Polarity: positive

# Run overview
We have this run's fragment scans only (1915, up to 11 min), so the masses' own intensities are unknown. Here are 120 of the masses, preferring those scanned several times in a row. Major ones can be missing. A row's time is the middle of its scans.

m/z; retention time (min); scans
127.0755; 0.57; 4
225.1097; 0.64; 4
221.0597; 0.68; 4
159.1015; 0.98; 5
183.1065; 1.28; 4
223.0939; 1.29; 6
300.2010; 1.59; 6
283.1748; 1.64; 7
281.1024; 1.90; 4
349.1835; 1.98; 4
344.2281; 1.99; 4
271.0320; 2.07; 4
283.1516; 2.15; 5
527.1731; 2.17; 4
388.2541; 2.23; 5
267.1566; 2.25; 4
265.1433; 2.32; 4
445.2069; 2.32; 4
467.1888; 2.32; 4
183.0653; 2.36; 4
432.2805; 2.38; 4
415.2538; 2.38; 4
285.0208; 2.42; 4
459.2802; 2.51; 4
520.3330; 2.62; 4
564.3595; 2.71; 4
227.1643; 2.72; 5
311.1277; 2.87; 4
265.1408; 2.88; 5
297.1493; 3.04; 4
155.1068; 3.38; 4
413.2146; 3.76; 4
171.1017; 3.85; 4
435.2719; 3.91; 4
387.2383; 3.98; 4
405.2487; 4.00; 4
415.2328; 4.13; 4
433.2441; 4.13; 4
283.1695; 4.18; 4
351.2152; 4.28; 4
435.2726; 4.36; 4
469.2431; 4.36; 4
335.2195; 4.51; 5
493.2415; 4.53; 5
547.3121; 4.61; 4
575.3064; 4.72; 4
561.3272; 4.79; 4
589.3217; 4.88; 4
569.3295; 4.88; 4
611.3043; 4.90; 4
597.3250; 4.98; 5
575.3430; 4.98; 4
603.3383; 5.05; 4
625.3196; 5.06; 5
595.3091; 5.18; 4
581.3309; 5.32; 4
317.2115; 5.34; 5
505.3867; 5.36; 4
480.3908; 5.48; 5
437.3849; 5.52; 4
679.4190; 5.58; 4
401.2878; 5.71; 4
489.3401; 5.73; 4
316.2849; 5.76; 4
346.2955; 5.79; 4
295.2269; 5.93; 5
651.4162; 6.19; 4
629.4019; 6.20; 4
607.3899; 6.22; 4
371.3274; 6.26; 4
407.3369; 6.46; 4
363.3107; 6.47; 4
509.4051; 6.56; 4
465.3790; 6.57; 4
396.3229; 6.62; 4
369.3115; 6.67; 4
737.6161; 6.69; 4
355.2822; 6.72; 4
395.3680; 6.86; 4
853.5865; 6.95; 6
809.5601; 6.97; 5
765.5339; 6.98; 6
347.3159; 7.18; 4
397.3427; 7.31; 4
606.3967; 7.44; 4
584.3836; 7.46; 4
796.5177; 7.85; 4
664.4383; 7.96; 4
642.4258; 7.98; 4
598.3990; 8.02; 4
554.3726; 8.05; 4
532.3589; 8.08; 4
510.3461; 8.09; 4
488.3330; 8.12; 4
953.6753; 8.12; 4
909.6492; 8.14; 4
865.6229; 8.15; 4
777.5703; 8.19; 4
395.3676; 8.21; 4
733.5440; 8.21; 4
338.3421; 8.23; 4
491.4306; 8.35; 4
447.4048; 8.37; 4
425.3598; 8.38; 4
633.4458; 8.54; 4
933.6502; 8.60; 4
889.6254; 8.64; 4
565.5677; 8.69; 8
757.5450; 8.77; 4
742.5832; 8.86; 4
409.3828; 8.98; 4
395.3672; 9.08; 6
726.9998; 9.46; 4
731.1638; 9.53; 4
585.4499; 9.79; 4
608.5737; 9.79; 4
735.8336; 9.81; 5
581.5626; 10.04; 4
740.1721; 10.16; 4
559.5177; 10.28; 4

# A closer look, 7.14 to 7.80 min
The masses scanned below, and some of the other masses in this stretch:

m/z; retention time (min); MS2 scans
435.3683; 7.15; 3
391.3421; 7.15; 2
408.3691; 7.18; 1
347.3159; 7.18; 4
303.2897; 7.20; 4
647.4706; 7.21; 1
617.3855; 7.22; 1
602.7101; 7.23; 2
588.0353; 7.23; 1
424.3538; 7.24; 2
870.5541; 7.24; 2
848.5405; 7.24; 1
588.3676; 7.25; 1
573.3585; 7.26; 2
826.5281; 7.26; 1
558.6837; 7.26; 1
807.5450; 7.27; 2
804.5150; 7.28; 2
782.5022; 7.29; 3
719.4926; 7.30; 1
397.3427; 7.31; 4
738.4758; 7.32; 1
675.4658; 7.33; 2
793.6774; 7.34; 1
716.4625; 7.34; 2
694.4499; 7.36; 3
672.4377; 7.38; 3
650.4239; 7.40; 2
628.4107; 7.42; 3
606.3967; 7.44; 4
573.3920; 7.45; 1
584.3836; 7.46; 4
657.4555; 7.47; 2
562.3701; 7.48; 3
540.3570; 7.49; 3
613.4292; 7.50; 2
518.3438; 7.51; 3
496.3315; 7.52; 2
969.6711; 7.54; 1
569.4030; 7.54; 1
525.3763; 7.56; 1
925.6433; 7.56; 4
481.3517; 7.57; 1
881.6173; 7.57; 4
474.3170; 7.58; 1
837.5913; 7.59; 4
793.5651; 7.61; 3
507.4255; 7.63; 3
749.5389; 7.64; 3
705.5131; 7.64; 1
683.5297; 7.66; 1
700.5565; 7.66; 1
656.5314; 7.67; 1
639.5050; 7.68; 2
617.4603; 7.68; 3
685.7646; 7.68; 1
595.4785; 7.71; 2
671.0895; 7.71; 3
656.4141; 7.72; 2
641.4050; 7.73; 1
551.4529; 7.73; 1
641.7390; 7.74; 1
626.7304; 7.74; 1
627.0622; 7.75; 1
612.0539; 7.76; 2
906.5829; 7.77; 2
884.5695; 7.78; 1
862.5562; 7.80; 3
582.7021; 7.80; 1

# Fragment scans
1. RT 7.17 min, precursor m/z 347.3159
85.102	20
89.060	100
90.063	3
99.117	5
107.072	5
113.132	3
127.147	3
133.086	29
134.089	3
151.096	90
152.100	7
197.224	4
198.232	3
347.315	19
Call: [M+H]+ of C20H42O4; probably 2-[2-(2-tetradecoxyethoxy)ethoxy]ethanol, CCCCCCCCCCCCCCOCCOCCOCCO or a near isomer. Class: Organooxygen compounds.
Assigned peaks:
  m/z 85.102 C6H13+
  m/z 99.117 C7H15+
  m/z 151.096 C6H15O4+
  m/z 347.315 C20H43O4+ (precursor)

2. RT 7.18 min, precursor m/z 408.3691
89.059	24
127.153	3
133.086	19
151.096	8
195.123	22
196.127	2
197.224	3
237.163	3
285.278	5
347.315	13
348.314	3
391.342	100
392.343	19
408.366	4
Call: Tentatively 2-[2-[2-(2-tetradecoxyethoxy)ethoxy]ethoxy]ethanol, CCCCCCCCCCCCCCOCCOCCOCCOCCO or a related isomer (C22H46O5, [M+NH4]+). Class: Organooxygen compounds.
Assigned peaks:
  m/z 151.096 C6H15O4+
  m/z 347.315 C20H43O4+ (C2H7NO lost)
  m/z 391.342 C22H47O5+ (NH3 lost)

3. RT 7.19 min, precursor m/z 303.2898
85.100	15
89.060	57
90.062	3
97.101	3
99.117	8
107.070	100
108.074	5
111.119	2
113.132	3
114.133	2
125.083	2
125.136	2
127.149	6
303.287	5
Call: Tentatively 2-(2-tetradecoxyethoxy)ethanol, CCCCCCCCCCCCCCOCCOCCO or a related isomer (C18H38O3, [M+H]+).
Assigned peaks:
  m/z 99.117 C7H15+
  m/z 107.070 C4H11O3+
  m/z 303.287 C18H39O3+ (precursor)

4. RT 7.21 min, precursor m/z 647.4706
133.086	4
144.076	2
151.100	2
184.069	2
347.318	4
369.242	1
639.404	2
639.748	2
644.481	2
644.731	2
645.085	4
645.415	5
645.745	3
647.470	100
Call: Fragments with one fitting formula: 144.076 C5H10N3O2+, 133.086 C6H13O3+.

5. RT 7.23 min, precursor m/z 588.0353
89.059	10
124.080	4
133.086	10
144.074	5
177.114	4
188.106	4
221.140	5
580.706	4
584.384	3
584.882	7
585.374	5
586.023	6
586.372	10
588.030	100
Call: Fragments with one fitting formula: 133.086 C6H13O3+, 89.059 C4H9O2+.

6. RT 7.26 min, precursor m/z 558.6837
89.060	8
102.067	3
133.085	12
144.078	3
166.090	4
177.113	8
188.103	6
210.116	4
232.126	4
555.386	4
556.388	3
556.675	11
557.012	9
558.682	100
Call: Fragments with one fitting formula: 89.060 C4H9O2+.

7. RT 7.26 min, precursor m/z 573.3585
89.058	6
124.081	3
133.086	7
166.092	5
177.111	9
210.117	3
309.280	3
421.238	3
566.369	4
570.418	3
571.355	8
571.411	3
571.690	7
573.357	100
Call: Fragments with one fitting formula: 133.086 C6H13O3+.

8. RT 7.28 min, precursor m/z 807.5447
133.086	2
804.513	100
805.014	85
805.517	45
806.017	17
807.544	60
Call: Ion formula probably C40H80NaO14+. This ion alone may not settle the call.

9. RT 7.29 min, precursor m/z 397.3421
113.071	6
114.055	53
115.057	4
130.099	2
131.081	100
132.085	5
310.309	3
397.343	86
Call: Ion C23H45N2O3+, likely [M+H]+ of C23H44N2O3; structure open.
Ranked candidates for C23H44N2O3 [M+H]+:
  CCCCCCCCCCCCCCCCCC(=O)NCCN1CCOC1=O (in silico), p=0.16
  something else, p=0.84
Assigned peaks:
  m/z 113.071 C5H9N2O+
  m/z 114.055 C5H8NO2+
  m/z 131.081 C5H11N2O2+
  m/z 397.343 C23H45N2O3+ (precursor)

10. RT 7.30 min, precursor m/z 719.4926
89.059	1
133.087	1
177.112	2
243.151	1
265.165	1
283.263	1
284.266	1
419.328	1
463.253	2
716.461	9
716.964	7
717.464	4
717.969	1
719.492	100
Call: Ion formula probably C36H72NaO12+.

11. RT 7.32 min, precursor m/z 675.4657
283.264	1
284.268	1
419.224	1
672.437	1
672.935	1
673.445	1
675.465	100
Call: Ion formula probably C34H68NaO11+.

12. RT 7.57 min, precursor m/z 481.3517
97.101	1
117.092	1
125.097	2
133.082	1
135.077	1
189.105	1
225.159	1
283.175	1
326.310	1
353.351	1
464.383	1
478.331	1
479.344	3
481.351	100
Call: Ion formula probably C26H50NaO6+. This ion alone may not settle the call.

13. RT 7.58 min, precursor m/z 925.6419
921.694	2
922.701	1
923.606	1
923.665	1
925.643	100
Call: Ion formula probably C46H94NaO16+. This ion alone may not settle the call.

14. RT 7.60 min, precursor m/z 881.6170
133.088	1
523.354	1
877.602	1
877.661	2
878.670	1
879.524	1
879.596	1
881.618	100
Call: Ion formula probably C44H90NaO15+. This ion alone may not settle the call.

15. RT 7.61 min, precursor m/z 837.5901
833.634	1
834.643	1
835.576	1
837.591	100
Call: Ion formula probably C42H86NaO14+. This ion alone may not settle the call.

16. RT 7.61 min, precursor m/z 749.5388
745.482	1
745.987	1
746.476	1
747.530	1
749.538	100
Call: Ion formula probably C38H78NaO12+. This ion alone may not settle the call.

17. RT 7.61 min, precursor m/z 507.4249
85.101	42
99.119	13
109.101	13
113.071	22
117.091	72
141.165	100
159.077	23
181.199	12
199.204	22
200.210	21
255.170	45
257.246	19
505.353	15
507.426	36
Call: Ion formula probably C28H59O7+. A better scan would help confirm this.

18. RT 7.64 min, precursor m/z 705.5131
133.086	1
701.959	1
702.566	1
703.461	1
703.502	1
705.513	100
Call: Ion formula probably C36H74NaO11+. This ion alone may not settle the call.

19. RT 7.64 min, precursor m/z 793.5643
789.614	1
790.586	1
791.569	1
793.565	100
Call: Ion formula probably C40H82NaO13+. This ion alone may not settle the call.

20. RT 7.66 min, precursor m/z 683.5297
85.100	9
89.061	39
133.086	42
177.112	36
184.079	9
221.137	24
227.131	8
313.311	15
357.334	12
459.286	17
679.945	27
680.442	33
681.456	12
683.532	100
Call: Ion formula probably C36H75O11+. A better scan would help confirm this.

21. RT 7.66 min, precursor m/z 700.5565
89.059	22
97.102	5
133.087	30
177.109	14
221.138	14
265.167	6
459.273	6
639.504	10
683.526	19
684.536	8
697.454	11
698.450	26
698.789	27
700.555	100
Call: Ion formula probably C36H78NO11+. A better scan would help confirm this.

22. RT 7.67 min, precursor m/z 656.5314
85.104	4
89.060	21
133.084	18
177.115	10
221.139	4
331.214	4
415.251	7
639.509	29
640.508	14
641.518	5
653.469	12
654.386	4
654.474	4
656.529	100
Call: Ion formula probably C34H74NO10+.

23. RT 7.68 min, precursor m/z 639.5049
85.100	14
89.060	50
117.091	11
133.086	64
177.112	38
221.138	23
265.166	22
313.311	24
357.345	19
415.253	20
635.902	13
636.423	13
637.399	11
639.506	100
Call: Ion C34H71O10+, likely [M+H]+ of C34H70O10; structure open. Class: Organooxygen compounds.
Ranked candidates for C34H70O10 [M+H]+:
  CCCCCCCCCCCCCCCCOCCOCCOCCOCCOCCOCCOCCOCCOCCO, p=0.39
  something else, p=0.61
Assigned peaks:
  m/z 85.100 C6H13+
  m/z 117.091 C6H13O2+
  m/z 415.253 C18H39O10+
  m/z 639.506 C34H71O10+ (precursor)

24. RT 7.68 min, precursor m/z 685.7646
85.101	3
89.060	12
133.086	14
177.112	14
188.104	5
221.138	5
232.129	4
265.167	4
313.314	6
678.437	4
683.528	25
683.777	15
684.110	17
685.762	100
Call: Fragments with one fitting formula: 133.086 C6H13O3+, 89.060 C4H9O2+, 85.101 C6H13+.

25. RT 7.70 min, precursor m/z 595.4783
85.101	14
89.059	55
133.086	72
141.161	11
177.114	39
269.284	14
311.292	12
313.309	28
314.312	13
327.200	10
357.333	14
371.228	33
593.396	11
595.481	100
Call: Fragments with one fitting formula: 133.086 C6H13O3+, 89.059 C4H9O2+, 85.101 C6H13+.

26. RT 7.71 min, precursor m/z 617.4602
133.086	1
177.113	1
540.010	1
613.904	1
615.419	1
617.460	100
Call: Ion formula probably C32H66NaO9+. This ion alone may not settle the call.

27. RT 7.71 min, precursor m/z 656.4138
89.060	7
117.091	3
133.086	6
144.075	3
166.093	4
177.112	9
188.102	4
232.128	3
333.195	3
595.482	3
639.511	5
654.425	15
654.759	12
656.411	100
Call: Fragments with one fitting formula: 133.086 C6H13O3+, 117.091 C6H13O2+, 89.060 C4H9O2+.

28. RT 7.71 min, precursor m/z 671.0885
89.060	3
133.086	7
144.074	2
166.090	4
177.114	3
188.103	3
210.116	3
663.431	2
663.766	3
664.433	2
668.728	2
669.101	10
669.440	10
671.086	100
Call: Fragments with one fitting formula: 133.086 C6H13O3+, 89.060 C4H9O2+.

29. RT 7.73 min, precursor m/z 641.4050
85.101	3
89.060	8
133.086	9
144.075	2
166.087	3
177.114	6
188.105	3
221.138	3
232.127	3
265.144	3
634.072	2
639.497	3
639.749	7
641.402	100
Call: Ion formula probably C36H58NaO8+. A better scan would help confirm this.

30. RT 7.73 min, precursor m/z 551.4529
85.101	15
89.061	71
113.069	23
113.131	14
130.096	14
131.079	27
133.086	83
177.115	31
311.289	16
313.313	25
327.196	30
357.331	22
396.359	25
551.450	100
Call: The ion is C30H63O8+. A better scan would help confirm this.

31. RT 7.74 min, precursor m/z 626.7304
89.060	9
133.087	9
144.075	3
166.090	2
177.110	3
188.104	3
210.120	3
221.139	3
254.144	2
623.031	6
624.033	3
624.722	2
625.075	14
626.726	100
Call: Fragments with one fitting formula: 89.060 C4H9O2+.

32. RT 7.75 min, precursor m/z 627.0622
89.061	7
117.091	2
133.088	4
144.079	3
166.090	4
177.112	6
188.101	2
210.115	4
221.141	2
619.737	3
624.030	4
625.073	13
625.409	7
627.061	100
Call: Fragments with one fitting formula: 117.091 C6H13O2+.

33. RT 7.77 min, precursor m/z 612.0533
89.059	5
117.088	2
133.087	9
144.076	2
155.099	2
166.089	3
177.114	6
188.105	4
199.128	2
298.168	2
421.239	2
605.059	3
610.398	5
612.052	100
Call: Fragments with one fitting formula: 89.059 C4H9O2+.

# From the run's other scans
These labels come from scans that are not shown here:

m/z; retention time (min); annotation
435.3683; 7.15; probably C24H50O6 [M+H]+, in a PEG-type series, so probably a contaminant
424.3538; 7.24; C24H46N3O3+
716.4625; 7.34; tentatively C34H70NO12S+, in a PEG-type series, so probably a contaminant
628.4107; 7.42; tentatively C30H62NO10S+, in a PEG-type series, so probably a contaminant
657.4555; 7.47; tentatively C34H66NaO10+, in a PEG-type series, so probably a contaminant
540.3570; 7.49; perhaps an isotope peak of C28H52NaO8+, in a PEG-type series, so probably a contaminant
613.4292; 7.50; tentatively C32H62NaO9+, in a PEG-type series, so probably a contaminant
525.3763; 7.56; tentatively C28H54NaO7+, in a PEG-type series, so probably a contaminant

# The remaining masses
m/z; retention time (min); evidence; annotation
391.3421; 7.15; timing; probably [M+H]+ of the molecule that gives 408.3691 (C22H46O5), usually a lab contaminant
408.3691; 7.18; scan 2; tentatively 2-[2-[2-(2-tetradecoxyethoxy)ethoxy]ethoxy]ethanol or an isomer, C22H46O5 [M+NH4]+, usually a lab contaminant
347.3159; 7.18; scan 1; likely 2-[2-(2-tetradecoxyethoxy)ethoxy]ethanol or an isomer, C20H42O4 [M+H]+, usually a lab contaminant
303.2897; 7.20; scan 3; tentatively 2-(2-tetradecoxyethoxy)ethanol or an isomer, C18H38O3 [M+H]+, usually a lab contaminant
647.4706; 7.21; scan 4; unlabelled
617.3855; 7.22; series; probably a PEG-type polymer or detergent, in a series 44.026 Da apart in neutral mass
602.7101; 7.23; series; probably a PEG-type polymer or detergent, in a series 44.026 Da apart in neutral mass
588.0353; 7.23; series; probably a PEG-type polymer or detergent, in a series 44.026 Da apart in neutral mass
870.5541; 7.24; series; probably a PEG-type polymer or detergent, in a series 44.026 Da apart in neutral mass
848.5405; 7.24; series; probably a PEG-type polymer or detergent, in a series 44.026 Da apart in neutral mass
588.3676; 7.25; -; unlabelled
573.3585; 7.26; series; probably a PEG-type polymer or detergent, in a series 44.026 Da apart in neutral mass
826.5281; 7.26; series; probably a PEG-type polymer or detergent, in a series 44.026 Da apart in neutral mass
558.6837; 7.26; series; probably a PEG-type polymer or detergent, in a series 44.026 Da apart in neutral mass
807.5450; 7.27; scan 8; tentatively C40H80NaO14+
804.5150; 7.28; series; probably a PEG-type polymer or detergent, in a series 44.026 Da apart in neutral mass
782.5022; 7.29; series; probably a PEG-type polymer or detergent, in a series 44.026 Da apart in neutral mass
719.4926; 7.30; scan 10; tentatively C36H72NaO12+
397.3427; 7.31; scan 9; probably C23H44N2O3 [M+H]+
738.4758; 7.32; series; probably a PEG-type polymer or detergent, in a series 44.026 Da apart in neutral mass
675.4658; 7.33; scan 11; tentatively C34H68NaO11+
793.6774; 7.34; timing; probably [2M+H]+ of the molecule that gives 397.3427 (C23H44N2O3)
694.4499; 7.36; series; probably a PEG-type polymer or detergent, in a series 44.026 Da apart in neutral mass
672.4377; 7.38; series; probably a PEG-type polymer or detergent, in a series 44.026 Da apart in neutral mass
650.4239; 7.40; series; probably a PEG-type polymer or detergent, in a series 44.026 Da apart in neutral mass
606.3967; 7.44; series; probably a PEG-type polymer or detergent, in a series 44.026 Da apart in neutral mass
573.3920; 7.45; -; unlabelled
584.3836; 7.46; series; probably a PEG-type polymer or detergent, in a series 44.026 Da apart in neutral mass
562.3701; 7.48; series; probably a PEG-type polymer or detergent, in a series 44.026 Da apart in neutral mass
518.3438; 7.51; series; probably a PEG-type polymer or detergent, in a series 44.026 Da apart in neutral mass
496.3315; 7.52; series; probably a PEG-type polymer or detergent, in a series 44.026 Da apart in neutral mass
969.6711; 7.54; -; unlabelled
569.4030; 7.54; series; probably a PEG-type polymer or detergent, in a series 44.026 Da apart in neutral mass
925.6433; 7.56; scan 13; tentatively C46H94NaO16+
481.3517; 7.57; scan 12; tentatively C26H50NaO6+, in a PEG-type series, so probably a contaminant
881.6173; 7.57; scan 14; tentatively C44H90NaO15+
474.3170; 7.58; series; probably a PEG-type polymer or detergent, in a series 44.026 Da apart in neutral mass
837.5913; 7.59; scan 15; tentatively C42H86NaO14+
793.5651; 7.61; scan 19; tentatively C40H82NaO13+
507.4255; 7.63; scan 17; tentatively C28H59O7+, in a PEG-type series, so probably a contaminant
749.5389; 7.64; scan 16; tentatively C38H78NaO12+
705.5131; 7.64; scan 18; tentatively C36H74NaO11+
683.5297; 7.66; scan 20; tentatively C36H75O11+, in a PEG-type series, so probably a contaminant
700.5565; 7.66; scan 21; tentatively C36H78NO11+
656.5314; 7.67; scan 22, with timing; probably [M+NH4]+ of the molecule that gives 639.5050 (C34H70O10), in a PEG-type series, so probably a contaminant
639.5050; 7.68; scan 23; probably C34H70O10 [M+H]+, in a PEG-type series, so probably a contaminant
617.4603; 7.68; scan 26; tentatively C32H66NaO9+
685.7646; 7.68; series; probably a PEG-type polymer or detergent, in a series 44.026 Da apart in neutral mass
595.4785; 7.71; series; probably a PEG-type polymer or detergent, in a series 44.026 Da apart in neutral mass
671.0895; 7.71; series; probably a PEG-type polymer or detergent, in a series 44.026 Da apart in neutral mass
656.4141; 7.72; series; probably a PEG-type polymer or detergent, in a series 44.026 Da apart in neutral mass
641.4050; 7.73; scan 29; tentatively C36H58NaO8+
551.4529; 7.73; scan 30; probably C30H63O8+, in a PEG-type series, so probably a contaminant
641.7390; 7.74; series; probably a PEG-type polymer or detergent, in a series 44.026 Da apart in neutral mass
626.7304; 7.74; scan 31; unlabelled
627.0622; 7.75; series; probably a PEG-type polymer or detergent, in a series 44.026 Da apart in neutral mass
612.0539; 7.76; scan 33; unlabelled
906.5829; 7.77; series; probably a PEG-type polymer or detergent, in a series 44.026 Da apart in neutral mass
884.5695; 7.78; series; probably a PEG-type polymer or detergent, in a series 44.026 Da apart in neutral mass
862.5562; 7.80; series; probably a PEG-type polymer or detergent, in a series 44.026 Da apart in neutral mass
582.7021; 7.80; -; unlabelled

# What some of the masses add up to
- At 7.18 min, 2 masses probably come from one molecule, tentatively 2-[2-[2-(2-tetradecoxyethoxy)ethoxy]ethoxy]ethanol or an isomer (C22H46O5), usually a lab contaminant: 408.3691 [M+NH4]+ and 391.3421 [M+H]+.
- At 7.31 min, 2 masses probably come from one molecule, C23H44N2O3: 397.3427 [M+H]+ and 793.6774 [2M+H]+.
- At 7.68 min, 2 masses probably come from one molecule, C34H70O10, in a PEG-type series, so probably a contaminant: 639.5050 [M+H]+ and 656.5314 [M+NH4]+.